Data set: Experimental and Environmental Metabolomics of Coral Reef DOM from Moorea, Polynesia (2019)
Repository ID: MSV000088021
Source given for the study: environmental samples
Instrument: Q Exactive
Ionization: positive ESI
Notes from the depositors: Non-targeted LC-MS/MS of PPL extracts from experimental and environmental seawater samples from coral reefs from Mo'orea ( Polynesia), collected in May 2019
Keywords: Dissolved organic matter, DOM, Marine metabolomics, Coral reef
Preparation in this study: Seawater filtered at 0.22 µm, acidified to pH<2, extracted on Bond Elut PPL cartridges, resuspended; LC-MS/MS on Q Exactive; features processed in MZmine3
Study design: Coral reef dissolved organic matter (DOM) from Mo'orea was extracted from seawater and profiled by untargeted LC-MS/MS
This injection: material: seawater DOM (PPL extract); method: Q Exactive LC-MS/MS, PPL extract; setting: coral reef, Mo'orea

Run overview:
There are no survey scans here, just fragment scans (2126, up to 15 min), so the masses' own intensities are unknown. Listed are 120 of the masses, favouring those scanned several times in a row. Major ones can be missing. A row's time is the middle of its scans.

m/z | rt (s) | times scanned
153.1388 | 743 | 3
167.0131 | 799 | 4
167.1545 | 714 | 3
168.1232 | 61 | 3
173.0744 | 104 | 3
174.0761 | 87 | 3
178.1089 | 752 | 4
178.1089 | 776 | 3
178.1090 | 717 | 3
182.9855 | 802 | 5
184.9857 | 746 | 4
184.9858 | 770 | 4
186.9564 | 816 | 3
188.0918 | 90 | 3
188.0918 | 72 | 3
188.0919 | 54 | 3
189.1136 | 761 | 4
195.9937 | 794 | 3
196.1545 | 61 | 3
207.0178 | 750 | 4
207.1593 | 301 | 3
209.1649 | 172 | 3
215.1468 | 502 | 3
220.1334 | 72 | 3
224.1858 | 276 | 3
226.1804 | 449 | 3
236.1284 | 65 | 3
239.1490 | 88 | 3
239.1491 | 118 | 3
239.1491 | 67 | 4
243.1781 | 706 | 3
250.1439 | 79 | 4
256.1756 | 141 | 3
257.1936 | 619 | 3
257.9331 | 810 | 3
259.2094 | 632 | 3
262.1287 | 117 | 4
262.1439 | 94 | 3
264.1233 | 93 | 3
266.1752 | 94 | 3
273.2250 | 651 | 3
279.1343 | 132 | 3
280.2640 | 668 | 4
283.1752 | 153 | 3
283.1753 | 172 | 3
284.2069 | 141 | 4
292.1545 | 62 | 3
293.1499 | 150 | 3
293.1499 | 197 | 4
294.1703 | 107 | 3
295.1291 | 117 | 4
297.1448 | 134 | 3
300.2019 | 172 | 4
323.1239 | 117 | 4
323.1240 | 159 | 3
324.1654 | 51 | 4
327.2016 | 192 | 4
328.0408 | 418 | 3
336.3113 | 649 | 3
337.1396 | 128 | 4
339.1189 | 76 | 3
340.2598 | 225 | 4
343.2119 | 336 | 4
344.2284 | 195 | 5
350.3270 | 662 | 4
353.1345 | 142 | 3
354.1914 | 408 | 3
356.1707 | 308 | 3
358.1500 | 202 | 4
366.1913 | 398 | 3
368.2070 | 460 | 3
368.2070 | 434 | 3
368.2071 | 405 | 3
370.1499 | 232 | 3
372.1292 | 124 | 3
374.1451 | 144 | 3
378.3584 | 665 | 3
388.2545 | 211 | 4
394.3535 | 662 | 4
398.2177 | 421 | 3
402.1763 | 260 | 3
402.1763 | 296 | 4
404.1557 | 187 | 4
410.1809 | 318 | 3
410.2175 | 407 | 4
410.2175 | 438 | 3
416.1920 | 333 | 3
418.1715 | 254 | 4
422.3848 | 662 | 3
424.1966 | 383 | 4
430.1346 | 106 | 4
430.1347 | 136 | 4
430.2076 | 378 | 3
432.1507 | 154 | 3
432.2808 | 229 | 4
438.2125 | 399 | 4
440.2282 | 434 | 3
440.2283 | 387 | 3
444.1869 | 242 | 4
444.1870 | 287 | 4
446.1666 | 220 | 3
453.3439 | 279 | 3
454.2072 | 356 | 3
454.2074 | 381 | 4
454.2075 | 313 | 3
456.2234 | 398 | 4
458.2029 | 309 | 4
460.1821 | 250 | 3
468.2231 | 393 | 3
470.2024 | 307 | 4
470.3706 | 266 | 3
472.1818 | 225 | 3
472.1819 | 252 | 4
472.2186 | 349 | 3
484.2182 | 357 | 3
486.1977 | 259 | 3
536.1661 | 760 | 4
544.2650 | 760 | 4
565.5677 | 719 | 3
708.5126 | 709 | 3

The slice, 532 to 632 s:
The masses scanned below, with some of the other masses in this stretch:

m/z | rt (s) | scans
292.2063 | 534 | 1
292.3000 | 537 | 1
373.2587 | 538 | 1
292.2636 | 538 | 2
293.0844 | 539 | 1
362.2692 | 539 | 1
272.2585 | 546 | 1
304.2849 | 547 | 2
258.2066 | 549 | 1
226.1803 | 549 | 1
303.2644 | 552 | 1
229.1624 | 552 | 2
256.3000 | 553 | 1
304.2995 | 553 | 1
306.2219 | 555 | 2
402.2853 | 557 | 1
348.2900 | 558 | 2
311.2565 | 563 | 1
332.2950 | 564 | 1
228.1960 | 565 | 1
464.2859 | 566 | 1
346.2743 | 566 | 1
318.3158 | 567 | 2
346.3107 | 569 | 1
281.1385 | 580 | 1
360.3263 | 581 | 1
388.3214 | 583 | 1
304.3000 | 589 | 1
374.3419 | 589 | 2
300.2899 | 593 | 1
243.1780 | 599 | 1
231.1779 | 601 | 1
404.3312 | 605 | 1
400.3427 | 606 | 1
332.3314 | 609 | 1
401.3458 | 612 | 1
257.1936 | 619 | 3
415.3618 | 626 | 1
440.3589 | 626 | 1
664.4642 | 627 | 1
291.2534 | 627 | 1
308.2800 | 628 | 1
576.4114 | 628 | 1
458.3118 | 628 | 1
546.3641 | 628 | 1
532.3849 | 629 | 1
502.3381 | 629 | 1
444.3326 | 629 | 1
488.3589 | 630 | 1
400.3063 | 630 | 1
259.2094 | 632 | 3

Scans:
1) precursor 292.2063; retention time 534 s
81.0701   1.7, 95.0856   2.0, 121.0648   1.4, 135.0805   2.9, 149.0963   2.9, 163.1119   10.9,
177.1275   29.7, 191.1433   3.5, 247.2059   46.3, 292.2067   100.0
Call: Tentative composition C21H26N+. This spectrum alone may not be enough to confirm it.

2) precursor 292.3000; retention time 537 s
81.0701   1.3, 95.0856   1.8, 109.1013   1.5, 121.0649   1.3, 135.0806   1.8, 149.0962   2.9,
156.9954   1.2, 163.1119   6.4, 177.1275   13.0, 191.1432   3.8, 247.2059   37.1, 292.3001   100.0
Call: Not annotated.

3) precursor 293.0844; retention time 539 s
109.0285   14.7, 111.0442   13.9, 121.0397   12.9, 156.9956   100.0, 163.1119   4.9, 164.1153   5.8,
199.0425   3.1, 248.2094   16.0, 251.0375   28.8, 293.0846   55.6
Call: [M+H]+ of C15H16O4S; best candidate, uncertain: 4-((4-Isopropoxyphenyl)sulfonyl)phenol, CC(C)Oc1ccc(S(=O)(=O)c2ccc(O)cc2)cc1. Class: Benzene and substituted derivatives.
Chance of each structure for C15H16O4S [M+H]+: 0.53 4-((4-Isopropoxyphenyl)sulfonyl)phenol, CC(C)Oc1ccc(S(=O)(=O)c2ccc(O)cc2)cc1; 0.47 something else
Annotated peaks: m/z 109.0285 C6H5O2+; m/z 111.0442 C6H7O2+; m/z 156.9956 C6H5O3S+; m/z 163.1119 C11H15O+; m/z 251.0375 C12H11O4S+ (loss of C3H6); m/z 293.0846 C15H17O4S+ precursor

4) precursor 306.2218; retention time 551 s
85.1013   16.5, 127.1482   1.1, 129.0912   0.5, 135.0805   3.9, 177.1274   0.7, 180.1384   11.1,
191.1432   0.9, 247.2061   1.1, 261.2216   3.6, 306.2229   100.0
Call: Fragments with one fitting formula: 127.1482 C9H19+, 85.1013 C6H13+.

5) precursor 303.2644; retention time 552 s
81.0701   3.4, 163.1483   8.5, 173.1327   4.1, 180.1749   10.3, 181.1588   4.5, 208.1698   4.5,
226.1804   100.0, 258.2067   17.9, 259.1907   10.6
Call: Tentative composition C16H35N2O3+.
Annotated peaks: m/z 163.1483 C12H19+; m/z 208.1698 C13H22NO+; m/z 226.1804 C13H24NO2+; m/z 258.2067 C14H28NO3+ (loss of C2H7N)

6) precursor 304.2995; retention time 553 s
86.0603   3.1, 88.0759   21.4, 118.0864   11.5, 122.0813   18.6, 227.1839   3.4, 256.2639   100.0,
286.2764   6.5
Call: Fragments with one fitting formula: 88.0759 C4H10NO+.

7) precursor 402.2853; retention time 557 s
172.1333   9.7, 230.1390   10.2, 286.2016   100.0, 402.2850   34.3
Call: Tentative composition C21H40NO6+.
Annotated peaks: m/z 172.1333 C9H18NO2+; m/z 230.1390 C11H20NO4+; m/z 286.2016 C15H28NO4+; m/z 402.2850 C21H40NO6+ precursor

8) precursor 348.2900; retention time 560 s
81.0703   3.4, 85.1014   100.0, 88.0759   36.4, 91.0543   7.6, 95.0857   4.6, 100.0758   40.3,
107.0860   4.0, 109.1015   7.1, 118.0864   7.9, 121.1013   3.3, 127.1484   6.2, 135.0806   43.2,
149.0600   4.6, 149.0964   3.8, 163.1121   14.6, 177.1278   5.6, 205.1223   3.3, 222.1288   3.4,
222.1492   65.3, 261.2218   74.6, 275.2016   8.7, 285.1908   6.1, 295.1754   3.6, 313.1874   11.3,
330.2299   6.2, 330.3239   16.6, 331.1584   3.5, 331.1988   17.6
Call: Formula candidates: C22H38NO2+, score 0.76. The first would be C22H37NO2 as [M+H]+. Assuming C22H38NO2+: fragment formulas: 275.2016 C18H27O2+, 261.2218 C18H29O+, 222.1492 C13H20NO2+, 177.1278 C12H17O+, 163.1121 C11H15O+, 149.0600 C9H9O2+, 135.0806 C9H11O+, 127.1484 C9H19+, 118.0864 C5H12NO2+, 109.1015 C8H13+, 107.0860 C8H11+, 100.0758 C5H10NO+, 95.0857 C7H11+, 91.0543 C7H7+, 88.0759 C4H10NO+, 85.1014 C6H13+.

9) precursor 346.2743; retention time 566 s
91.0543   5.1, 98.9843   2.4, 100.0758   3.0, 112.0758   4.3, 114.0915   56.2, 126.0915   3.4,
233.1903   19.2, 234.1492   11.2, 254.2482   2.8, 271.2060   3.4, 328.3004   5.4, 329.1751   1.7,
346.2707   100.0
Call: Formula candidates: C22H36NO2+, score 0.78. The first would be C22H35NO2 as [M+H]+. Assuming C22H36NO2+: assigned ions: 271.2060 C19H27O+, 254.2482 C16H32NO+, 234.1492 C14H20NO2+, 233.1903 C16H25O+, 126.0915 C7H12NO+, 114.0915 C6H12NO+, 112.0758 C6H10NO+, 100.0758 C5H10NO+, 91.0543 C7H7+.

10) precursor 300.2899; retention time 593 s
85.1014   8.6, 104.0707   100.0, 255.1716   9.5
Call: C18H38NO2+; most likely C18H37NO2 as [M+H]+. No structure assigned.
Annotated peaks: m/z 85.1014 C6H13+; m/z 104.0707 C4H10NO2+

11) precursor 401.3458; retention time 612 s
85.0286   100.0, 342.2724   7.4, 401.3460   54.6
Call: Tentative composition C23H46NO4+. The selected precursor is its M+1 isotope peak.

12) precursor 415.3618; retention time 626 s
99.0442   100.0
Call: Tentative composition C24H48NO4+. The selected precursor is its M+1 isotope peak.

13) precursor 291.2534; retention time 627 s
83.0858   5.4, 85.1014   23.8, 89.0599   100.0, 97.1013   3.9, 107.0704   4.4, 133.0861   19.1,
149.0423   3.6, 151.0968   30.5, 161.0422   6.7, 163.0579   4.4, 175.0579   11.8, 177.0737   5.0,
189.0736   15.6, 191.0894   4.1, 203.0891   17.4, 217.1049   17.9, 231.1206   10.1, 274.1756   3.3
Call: Tentatively 2-[2-(2-decoxyethoxy)ethoxy]ethanol, CCCCCCCCCCOCCOCCOCCO or a related isomer (C16H34O4, [M+H]+). Class: Organooxygen compounds.
Annotated peaks: m/z 83.0858 C6H11+; m/z 85.1014 C6H13+; m/z 107.0704 C4H11O3+; m/z 151.0968 C6H15O4+

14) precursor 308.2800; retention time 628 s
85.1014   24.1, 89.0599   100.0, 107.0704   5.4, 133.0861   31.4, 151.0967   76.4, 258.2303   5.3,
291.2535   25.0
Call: Comes out with scan 13, and the two masses fit one molecule, C16H34O4, as [M+H]+ there and [M+NH4]+ here. Tentatively 2-[2-(2-decoxyethoxy)ethoxy]ethanol, CCCCCCCCCCOCCOCCOCCO or a related isomer (C16H34O4, [M+NH4]+). Class: Organooxygen compounds.
Annotated peaks: m/z 85.1014 C6H13+; m/z 107.0704 C4H11O3+; m/z 151.0967 C6H15O4+; m/z 291.2535 C16H35O4+ (loss of NH3)

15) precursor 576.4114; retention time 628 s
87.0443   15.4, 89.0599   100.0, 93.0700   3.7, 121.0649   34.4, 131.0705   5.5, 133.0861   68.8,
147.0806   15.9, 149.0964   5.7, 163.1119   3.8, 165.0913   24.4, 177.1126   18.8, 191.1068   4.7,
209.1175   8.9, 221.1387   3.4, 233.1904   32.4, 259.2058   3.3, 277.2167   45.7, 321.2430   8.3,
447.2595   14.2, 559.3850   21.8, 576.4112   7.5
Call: [M+NH4]+ of C30H54O9; best candidate, uncertain: Anapoe-X-114, CC(C)(C)CC(C)(C)c1ccc(OCCOCCOCCOCCOCCOCCOCCOCCO)cc1.
Chance of each structure for C30H54O9 [M+NH4]+: 0.53 Anapoe-X-114, CC(C)(C)CC(C)(C)c1ccc(OCCOCCOCCOCCOCCOCCOCCOCCO)cc1; 0.11 CCCCCCCCc1ccc(OCCOCCOCCOCCOCCOCCOCCOCCO)cc1; 0.36 something else
Annotated peaks: m/z 87.0443 C4H7O2+; m/z 89.0599 C4H9O2+; m/z 121.0649 C8H9O+; m/z 131.0705 C6H11O3+; m/z 133.0861 C6H13O3+; m/z 147.0806 C10H11O+; m/z 149.0964 C10H13O+; m/z 165.0913 C10H13O2+; m/z 177.1126 C8H17O4+; m/z 191.1068 C12H15O2+; m/z 209.1175 C12H17O3+; m/z 233.1904 C16H25O+; m/z 277.2167 C18H29O2+; m/z 447.2595 C22H39O9+; m/z 559.3850 C30H55O9+ (loss of NH3); m/z 576.4112 C30H58NO9+ precursor

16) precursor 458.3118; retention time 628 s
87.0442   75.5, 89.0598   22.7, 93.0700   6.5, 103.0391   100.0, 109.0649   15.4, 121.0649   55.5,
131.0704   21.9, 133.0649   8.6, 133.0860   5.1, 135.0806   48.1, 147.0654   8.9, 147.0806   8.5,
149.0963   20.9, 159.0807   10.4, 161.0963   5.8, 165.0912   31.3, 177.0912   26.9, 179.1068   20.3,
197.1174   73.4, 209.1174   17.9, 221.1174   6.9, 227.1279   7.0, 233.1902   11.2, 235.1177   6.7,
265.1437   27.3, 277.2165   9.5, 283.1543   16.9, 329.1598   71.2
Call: C24H44NO7+; most likely C24H40O7 as [M+NH4]+. No structure assigned.
Chance of each structure for C24H40O7 [M+NH4]+: 0.12 CC(C)(C)CC(C)(C)c1ccc(OCCOCCOCCOCCOCC(=O)O)cc1 (in silico); 0.10 CCCCCC(C)(C)c1ccc(OCCOCCOCCOCCOCC(=O)O)cc1; 0.78 something else
Annotated peaks: m/z 87.0442 C4H7O2+; m/z 93.0700 C7H9+; m/z 103.0391 C4H7O3+; m/z 109.0649 C7H9O+; m/z 121.0649 C8H9O+; m/z 131.0704 C6H11O3+; m/z 133.0649 C9H9O+; m/z 135.0806 C9H11O+; m/z 147.0654 C6H11O4+; m/z 147.0806 C10H11O+; m/z 149.0963 C10H13O+; m/z 159.0807 C11H11O+; m/z 161.0963 C11H13O+; m/z 165.0912 C10H13O2+; m/z 177.0912 C11H13O2+; m/z 179.1068 C11H15O2+; m/z 197.1174 C11H17O3+; m/z 209.1174 C12H17O3+; m/z 221.1174 C13H17O3+; m/z 227.1279 C12H19O4+; m/z 233.1902 C16H25O+; m/z 235.1177 C10H19O6+; m/z 277.2165 C18H29O2+; m/z 283.1543 C15H23O5+; m/z 329.1598 C16H25O7+

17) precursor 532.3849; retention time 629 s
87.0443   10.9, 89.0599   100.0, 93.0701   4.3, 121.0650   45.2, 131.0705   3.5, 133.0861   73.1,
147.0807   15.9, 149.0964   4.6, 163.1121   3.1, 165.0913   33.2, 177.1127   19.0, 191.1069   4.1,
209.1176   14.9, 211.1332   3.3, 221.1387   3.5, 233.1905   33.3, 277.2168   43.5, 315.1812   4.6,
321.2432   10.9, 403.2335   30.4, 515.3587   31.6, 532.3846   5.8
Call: Likely CC(C)(C)CC(C)(C)c1ccc(OCCOCCOCCOCCOCCOCCOCCO)cc1 (C28H50O8, [M+NH4]+).
Chance of each structure for C28H50O8 [M+NH4]+: 0.74 CC(C)(C)CC(C)(C)c1ccc(OCCOCCOCCOCCOCCOCCOCCO)cc1; 0.26 something else
Annotated peaks: m/z 87.0443 C4H7O2+; m/z 93.0701 C7H9+; m/z 121.0650 C8H9O+; m/z 147.0807 C10H11O+; m/z 149.0964 C10H13O+; m/z 165.0913 C10H13O2+; m/z 191.1069 C12H15O2+; m/z 209.1176 C12H17O3+; m/z 233.1905 C16H25O+ (piece *CCOc1ccc(C(C)(C)CC(C)(C)C)cc1); m/z 277.2168 C18H29O2+ (piece *CCOCCOc1ccc(C(C)(C)CC(C)(C)C)cc1); m/z 315.1812 C16H27O6+; m/z 403.2335 C20H35O8+ (piece *c1ccc(OCCOCCOCCOCCOCCOCCOCCO)cc1); m/z 515.3587 C28H51O8+ (loss of NH3); m/z 532.3846 C28H54NO8+ precursor

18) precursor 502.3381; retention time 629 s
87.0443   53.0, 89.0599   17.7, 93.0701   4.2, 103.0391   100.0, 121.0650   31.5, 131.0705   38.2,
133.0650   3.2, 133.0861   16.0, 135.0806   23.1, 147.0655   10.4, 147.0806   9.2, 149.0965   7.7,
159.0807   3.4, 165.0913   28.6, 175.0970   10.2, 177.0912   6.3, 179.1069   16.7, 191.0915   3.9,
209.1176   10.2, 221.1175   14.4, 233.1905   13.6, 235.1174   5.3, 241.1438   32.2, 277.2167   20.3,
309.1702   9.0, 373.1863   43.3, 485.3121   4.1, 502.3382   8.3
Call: [M+NH4]+ of C26H44O8; best candidate, uncertain: CC(C)(C)CC(C)(C)c1ccc(OCCOCCOCCOCCOCCOCC(=O)O)cc1.
Chance of each structure for C26H44O8 [M+NH4]+: 0.59 CC(C)(C)CC(C)(C)c1ccc(OCCOCCOCCOCCOCCOCC(=O)O)cc1; 0.12 CCCCCCCCc1ccc(OCCOCCOCCOCCOCCOCC(=O)O)cc1; 0.03 CCCCCC(C)(C)c1ccc(OCCOCCOCCOCCOCCOCC(=O)O)cc1; 0.26 something else
Annotated peaks: m/z 87.0443 C4H7O2+; m/z 89.0599 C4H9O2+; m/z 93.0701 C7H9+; m/z 103.0391 C4H7O3+; m/z 121.0650 C8H9O+; m/z 131.0705 C6H11O3+; m/z 133.0861 C6H13O3+; m/z 135.0806 C9H11O+; m/z 147.0655 C6H11O4+; m/z 147.0806 C10H11O+; m/z 149.0965 C10H13O+; m/z 165.0913 C10H13O2+; m/z 175.0970 C8H15O4+; m/z 177.0912 C11H13O2+; m/z 179.1069 C11H15O2+; m/z 209.1176 C12H17O3+; m/z 221.1175 C13H17O3+; m/z 233.1905 C16H25O+; m/z 235.1174 C10H19O6+; m/z 241.1438 C13H21O4+; m/z 277.2167 C18H29O2+; m/z 373.1863 C18H29O8+; m/z 485.3121 C26H45O8+ (loss of NH3); m/z 502.3382 C26H48NO8+ precursor

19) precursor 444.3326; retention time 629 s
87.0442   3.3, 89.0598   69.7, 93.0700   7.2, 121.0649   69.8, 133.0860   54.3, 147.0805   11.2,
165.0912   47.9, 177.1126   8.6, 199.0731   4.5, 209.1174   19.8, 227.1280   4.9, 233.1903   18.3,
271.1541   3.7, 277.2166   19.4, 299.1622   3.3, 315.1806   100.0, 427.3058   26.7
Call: Likely CC(C)(C)CC(C)(C)c1ccc(OCCOCCOCCOCCOCCO)cc1 (C24H42O6, [M+NH4]+). Class: Benzene and substituted derivatives.
Chance of each structure for C24H42O6 [M+NH4]+: 0.76 CC(C)(C)CC(C)(C)c1ccc(OCCOCCOCCOCCOCCO)cc1; 0.24 something else
Annotated peaks: m/z 93.0700 C7H9+; m/z 121.0649 C8H9O+; m/z 147.0805 C10H11O+; m/z 165.0912 C10H13O2+; m/z 209.1174 C12H17O3+; m/z 227.1280 C12H19O4+; m/z 233.1903 C16H25O+ (piece *CCOc1ccc(C(C)(C)CC(C)(C)C)cc1); m/z 315.1806 C16H27O6+ (piece *c1ccc(OCCOCCOCCOCCOCCO)cc1); m/z 427.3058 C24H43O6+ (loss of NH3)

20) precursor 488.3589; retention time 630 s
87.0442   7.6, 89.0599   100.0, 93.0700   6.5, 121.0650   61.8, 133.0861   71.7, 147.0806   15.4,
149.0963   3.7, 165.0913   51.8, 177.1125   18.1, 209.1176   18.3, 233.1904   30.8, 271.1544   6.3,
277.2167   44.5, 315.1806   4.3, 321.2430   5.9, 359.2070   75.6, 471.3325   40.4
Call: Likely CC(C)(C)CC(C)(C)c1ccc(OCCOCCOCCOCCOCCOCCO)cc1 (C26H46O7, [M+NH4]+).
Chance of each structure for C26H46O7 [M+NH4]+: 0.78 CC(C)(C)CC(C)(C)c1ccc(OCCOCCOCCOCCOCCOCCO)cc1; 0.22 something else
Annotated peaks: m/z 87.0442 C4H7O2+; m/z 93.0700 C7H9+; m/z 121.0650 C8H9O+; m/z 147.0806 C10H11O+; m/z 165.0913 C10H13O2+; m/z 209.1176 C12H17O3+; m/z 233.1904 C16H25O+ (piece *CCOc1ccc(C(C)(C)CC(C)(C)C)cc1); m/z 271.1544 C14H23O5+; m/z 315.1806 C16H27O6+; m/z 359.2070 C18H31O7+ (piece *c1ccc(OCCOCCOCCOCCOCCOCCO)cc1); m/z 471.3325 C26H47O7+ (loss of NH3)

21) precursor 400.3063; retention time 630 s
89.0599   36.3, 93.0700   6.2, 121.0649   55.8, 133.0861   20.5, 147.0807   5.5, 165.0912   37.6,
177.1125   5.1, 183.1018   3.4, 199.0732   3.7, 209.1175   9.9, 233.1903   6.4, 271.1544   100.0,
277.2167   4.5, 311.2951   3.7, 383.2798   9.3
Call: Likely Triton X-45(n=4), CC(C)(C)CC(C)(C)c1ccc(OCCOCCOCCOCCO)cc1 (C22H38O5, [M+NH4]+).
Chance of each structure for C22H38O5 [M+NH4]+: 0.79 Triton X-45(n=4), CC(C)(C)CC(C)(C)c1ccc(OCCOCCOCCOCCO)cc1; 0.21 something else
Annotated peaks: m/z 93.0700 C7H9+; m/z 121.0649 C8H9O+; m/z 147.0807 C10H11O+; m/z 165.0912 C10H13O2+; m/z 209.1175 C12H17O3+; m/z 271.1544 C14H23O5+ (piece *c1ccc(OCCOCCOCCOCCO)cc1); m/z 383.2798 C22H39O5+ (loss of NH3)

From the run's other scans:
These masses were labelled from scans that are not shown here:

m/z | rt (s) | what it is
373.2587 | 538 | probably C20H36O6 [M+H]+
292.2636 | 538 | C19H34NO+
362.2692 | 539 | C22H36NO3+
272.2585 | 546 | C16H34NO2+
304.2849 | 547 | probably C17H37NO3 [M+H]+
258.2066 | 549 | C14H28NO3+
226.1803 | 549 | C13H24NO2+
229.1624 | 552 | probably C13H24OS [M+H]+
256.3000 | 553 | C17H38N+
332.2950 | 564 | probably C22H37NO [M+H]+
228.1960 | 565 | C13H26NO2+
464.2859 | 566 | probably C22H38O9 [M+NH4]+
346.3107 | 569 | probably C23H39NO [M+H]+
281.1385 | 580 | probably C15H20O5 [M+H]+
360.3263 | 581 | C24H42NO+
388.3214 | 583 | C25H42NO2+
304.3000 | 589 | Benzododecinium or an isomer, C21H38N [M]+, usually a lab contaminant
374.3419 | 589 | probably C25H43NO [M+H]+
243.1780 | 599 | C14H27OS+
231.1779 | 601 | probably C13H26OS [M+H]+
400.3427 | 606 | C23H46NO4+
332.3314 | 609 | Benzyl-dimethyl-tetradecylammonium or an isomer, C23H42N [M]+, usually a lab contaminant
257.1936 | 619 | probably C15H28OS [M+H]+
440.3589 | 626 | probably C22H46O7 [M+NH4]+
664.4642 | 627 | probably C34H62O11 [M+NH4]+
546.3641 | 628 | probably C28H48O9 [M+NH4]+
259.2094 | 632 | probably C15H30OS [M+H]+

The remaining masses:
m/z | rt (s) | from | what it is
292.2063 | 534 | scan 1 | tentatively C21H26N+
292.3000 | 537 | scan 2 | unlabelled
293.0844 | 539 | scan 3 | tentatively 4-((4-Isopropoxyphenyl)sulfonyl)phenol, C15H16O4S [M+H]+, usually a lab contaminant
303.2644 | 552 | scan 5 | tentatively C16H35N2O3+
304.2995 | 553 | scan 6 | unlabelled
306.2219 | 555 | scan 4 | unlabelled
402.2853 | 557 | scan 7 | tentatively C21H40NO6+
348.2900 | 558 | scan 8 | unlabelled
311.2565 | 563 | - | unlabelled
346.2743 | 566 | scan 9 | unlabelled
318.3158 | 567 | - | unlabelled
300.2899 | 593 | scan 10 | probably C18H37NO2 [M+H]+
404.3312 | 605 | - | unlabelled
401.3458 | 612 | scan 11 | perhaps an isotope peak of C23H46NO4+
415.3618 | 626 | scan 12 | perhaps an isotope peak of C24H48NO4+
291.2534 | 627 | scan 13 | tentatively 2-[2-(2-decoxyethoxy)ethoxy]ethanol or an isomer, C16H34O4 [M+H]+, usually a lab contaminant
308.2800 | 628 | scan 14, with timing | probably [M+NH4]+ of the molecule that gives 291.2534 (tentatively 2-[2-(2-decoxyethoxy)ethoxy]ethanol or an isomer), usually a lab contaminant
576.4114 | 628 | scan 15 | tentatively Anapoe-X-114, C30H54O9 [M+NH4]+, usually a lab contaminant
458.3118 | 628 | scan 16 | probably C24H40O7 [M+NH4]+
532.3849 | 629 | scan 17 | likely CC(C)(C)CC(C)(C)c1ccc(OCCOCCOCCOCCOCCOCCOCCO)cc1, C28H50O8 [M+NH4]+, usually a lab contaminant
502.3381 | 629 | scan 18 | tentatively CC(C)(C)CC(C)(C)c1ccc(OCCOCCOCCOCCOCCOCC(=O)O)cc1, C26H44O8 [M+NH4]+, usually a lab contaminant
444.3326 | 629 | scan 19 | likely CC(C)(C)CC(C)(C)c1ccc(OCCOCCOCCOCCOCCO)cc1, C24H42O6 [M+NH4]+, usually a lab contaminant
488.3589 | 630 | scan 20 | likely CC(C)(C)CC(C)(C)c1ccc(OCCOCCOCCOCCOCCOCCO)cc1, C26H46O7 [M+NH4]+, usually a lab contaminant
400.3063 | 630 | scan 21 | likely Triton X-45(n=4), C22H38O5 [M+NH4]+, usually a lab contaminant

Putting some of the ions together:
- At 627 s, 2 masses probably come from one molecule, tentatively 2-[2-(2-decoxyethoxy)ethoxy]ethanol or an isomer (C16H34O4), usually a lab contaminant: 291.2534 [M+H]+ and 308.2800 [M+NH4]+.